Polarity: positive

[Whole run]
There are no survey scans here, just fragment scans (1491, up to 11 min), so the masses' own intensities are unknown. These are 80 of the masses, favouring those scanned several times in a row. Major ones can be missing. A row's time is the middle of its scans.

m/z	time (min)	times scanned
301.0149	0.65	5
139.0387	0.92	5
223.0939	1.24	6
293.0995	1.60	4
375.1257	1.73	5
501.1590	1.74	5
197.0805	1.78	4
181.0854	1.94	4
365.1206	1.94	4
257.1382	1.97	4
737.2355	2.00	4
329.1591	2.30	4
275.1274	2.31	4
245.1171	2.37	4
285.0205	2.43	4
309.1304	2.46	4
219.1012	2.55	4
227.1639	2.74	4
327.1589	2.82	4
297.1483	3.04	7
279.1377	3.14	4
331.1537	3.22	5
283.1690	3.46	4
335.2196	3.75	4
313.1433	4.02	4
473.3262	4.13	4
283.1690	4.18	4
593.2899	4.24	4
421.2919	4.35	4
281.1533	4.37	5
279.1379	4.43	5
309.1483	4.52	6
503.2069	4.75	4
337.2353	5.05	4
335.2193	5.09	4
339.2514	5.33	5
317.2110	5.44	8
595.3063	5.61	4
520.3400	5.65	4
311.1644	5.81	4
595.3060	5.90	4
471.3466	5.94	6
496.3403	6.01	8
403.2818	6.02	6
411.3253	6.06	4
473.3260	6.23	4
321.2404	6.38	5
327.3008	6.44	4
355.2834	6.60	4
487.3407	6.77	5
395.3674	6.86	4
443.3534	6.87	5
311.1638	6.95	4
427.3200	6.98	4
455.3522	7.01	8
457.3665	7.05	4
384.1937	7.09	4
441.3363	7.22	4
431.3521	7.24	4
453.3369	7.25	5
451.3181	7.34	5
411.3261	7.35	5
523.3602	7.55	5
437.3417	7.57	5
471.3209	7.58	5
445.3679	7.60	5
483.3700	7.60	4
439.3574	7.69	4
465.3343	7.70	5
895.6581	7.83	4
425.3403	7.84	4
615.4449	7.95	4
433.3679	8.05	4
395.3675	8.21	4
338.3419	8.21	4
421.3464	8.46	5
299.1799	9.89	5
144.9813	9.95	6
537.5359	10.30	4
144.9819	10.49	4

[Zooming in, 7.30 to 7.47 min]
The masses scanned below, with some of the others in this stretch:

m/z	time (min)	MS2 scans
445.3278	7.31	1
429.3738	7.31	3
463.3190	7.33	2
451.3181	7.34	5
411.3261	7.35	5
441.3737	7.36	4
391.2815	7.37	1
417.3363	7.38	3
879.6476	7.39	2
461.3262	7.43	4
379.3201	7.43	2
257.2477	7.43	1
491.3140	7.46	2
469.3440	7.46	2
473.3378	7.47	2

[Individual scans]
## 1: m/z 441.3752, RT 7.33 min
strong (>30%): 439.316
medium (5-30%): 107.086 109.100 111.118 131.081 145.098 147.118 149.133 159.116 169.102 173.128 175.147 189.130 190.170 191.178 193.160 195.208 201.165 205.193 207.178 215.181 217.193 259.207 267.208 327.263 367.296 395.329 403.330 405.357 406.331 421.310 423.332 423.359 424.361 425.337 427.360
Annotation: By mass alone: 159.116 C12H15+, 149.133 C11H17+, 131.081 C5H11N2O2+, 109.100 C8H13+. No formula scored well. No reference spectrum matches.

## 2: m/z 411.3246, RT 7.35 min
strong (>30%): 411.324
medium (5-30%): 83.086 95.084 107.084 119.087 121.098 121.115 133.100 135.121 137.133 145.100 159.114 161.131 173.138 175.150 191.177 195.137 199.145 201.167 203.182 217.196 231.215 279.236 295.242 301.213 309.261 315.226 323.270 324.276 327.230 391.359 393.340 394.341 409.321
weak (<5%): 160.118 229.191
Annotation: Ion formula probably C28H43O2+. A better scan would help confirm this.

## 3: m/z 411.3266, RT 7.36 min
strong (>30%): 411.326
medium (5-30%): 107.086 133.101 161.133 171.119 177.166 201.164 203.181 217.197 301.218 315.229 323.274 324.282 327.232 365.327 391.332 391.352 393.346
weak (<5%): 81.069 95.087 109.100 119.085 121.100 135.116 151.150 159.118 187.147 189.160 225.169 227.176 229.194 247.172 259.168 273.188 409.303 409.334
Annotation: Ion formula probably C28H43O2+.

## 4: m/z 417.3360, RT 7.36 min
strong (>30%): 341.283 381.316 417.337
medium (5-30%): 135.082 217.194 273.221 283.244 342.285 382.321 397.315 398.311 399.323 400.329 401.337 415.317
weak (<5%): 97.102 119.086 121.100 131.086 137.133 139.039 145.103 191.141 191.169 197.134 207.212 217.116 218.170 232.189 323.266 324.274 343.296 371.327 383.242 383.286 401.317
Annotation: Likely formula C27H44O3 ([M+H]+, ion C27H45O3+). A better scan would help confirm this.
Peak assignments: 417.337: C27H45O3+ precursor | 381.316: C27H41O+ | 341.283: C24H37O+ | 273.221: C19H29O+ | 217.194: C16H25+ | 119.086: C9H11+ | 97.102: C7H13+
Ranked candidates for C27H44O3 [M+H]+: 0.29 Calcitriol, C=C1C(=CC=C2CCCC3(C)C2CCC3C(C)CCCC(C)(C)O)CC(O)CC1O | 0.20 Secalciferol, C=C1CCC(O)CC1=CC=C1CCCC2(C)C1CCC2C(C)CCC(O)C(C)(C)O | 0.09 Tacalcitol, C=C1C(=CC=C2CCCC3(C)C2CCC3C(C)CCC(O)C(C)C)CC(O)CC1O | 0.04 C=CCOC(=O)CCC(C)C1CCC2C3CCC4CC(O)CCC4(C)C3CCC12C | 0.38 other

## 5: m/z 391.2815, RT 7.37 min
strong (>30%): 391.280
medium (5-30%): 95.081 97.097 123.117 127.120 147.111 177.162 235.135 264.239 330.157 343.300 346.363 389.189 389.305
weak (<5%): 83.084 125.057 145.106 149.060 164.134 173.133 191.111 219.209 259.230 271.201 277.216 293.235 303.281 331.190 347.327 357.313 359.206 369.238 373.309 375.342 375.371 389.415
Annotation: By mass alone: 173.133 C13H17+, 123.117 C9H15+. No formula scored well. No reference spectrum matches.

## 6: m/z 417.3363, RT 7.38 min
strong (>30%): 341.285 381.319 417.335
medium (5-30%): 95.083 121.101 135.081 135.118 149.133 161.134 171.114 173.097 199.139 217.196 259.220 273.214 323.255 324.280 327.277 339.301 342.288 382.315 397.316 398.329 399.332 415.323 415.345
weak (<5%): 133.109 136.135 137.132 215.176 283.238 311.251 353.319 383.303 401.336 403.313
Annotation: Likely formula C27H44O3 ([M+H]+, ion C27H45O3+).

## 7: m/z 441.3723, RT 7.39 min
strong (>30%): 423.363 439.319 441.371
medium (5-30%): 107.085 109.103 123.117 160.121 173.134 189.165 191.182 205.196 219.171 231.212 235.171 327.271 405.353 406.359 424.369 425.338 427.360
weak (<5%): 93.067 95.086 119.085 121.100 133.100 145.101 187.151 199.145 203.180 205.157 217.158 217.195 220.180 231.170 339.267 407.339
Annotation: Likely formula C30H48O2 ([M+H]+, ion C30H49O2+).

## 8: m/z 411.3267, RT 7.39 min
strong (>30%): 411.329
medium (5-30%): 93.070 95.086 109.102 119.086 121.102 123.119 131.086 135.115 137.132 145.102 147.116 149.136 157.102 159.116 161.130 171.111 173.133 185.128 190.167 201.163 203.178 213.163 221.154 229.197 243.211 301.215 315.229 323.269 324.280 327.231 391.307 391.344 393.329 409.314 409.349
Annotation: By mass alone: 147.116 C11H15+, 137.132 C10H17+, 131.086 C10H11+, 119.086 C9H11+, 109.102 C8H13+, 95.086 C7H11+, 93.070 C7H9+. No formula scored well. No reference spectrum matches.

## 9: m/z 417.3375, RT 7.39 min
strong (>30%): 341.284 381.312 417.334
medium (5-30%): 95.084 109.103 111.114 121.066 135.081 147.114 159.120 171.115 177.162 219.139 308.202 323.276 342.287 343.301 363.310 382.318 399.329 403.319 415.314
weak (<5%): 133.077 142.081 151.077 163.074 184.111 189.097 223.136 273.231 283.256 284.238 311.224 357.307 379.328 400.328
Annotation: Ion formula probably C27H45O3+.

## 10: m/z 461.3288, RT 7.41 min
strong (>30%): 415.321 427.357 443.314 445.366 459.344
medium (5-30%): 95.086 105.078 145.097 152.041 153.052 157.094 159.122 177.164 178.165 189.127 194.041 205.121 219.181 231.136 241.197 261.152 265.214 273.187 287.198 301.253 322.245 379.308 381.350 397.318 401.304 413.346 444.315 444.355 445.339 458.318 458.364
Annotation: Precursor loses CH2O2 to 415.321. By mass alone: 145.097 C6H13N2O2+, 95.086 C7H11+. No formula scored well. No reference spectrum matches.

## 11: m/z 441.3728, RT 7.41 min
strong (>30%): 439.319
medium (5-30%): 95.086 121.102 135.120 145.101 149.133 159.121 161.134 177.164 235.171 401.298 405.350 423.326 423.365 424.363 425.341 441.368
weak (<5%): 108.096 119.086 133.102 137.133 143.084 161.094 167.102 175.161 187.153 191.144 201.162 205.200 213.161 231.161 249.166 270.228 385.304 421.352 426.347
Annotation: Composition C30H49O2+; not identified further.

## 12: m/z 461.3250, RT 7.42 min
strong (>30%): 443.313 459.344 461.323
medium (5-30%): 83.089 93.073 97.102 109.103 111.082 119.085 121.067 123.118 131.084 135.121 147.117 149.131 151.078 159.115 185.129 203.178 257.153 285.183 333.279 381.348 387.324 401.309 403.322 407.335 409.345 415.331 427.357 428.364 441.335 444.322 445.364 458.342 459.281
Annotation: Ion formula probably C28H45O5+. A better scan would help confirm this.

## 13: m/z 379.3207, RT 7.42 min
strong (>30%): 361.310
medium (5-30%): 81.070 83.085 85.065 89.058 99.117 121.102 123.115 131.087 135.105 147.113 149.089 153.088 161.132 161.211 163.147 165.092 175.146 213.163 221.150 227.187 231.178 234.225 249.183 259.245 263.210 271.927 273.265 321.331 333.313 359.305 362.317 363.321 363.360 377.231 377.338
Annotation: Composition C24H43O3+; not identified further.
Peak assignments: 362.317: C24H42O2+• | 361.310: C24H41O2+ | 333.313: C23H41O+ | 163.147: C12H19+ | 161.132: C12H17+ | 99.117: C7H15+ | 85.065: C5H9O+ | 83.085: C6H11+ | 81.070: C6H9+

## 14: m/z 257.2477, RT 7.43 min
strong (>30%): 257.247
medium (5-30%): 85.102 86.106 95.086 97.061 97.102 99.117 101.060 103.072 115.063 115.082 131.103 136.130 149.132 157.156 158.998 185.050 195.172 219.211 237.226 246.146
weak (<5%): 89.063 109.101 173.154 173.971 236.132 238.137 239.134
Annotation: Ion formula probably C16H33O2+.

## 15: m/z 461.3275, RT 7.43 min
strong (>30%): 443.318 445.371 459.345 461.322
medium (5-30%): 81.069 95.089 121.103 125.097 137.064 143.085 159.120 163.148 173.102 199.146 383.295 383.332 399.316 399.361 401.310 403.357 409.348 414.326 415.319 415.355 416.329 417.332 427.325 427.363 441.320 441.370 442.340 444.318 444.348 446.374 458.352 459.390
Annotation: By mass alone: 163.148 C12H19+, 143.085 C11H11+, 81.069 C6H9+. No formula scored well. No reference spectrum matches.

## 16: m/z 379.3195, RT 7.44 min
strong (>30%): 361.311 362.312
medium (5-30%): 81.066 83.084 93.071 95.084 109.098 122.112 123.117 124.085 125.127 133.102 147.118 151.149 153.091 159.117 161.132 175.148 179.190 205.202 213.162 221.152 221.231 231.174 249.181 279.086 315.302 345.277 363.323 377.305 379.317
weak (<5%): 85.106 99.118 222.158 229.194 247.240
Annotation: Ion formula probably C24H43O3+.

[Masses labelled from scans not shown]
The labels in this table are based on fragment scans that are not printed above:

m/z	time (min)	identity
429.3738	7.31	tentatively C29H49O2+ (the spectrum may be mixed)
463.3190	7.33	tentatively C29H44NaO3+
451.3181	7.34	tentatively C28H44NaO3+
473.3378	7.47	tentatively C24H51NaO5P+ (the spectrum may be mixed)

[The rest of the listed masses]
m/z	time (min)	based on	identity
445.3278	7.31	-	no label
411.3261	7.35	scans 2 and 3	tentatively C28H43O2+
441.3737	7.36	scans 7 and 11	probably C30H48O2 [M+H]+
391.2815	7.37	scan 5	no label
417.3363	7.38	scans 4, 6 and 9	probably C27H44O3 [M+H]+
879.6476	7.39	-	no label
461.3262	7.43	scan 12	tentatively C28H45O5+
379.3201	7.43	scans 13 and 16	C24H43O3+
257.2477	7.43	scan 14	tentatively C16H33O2+
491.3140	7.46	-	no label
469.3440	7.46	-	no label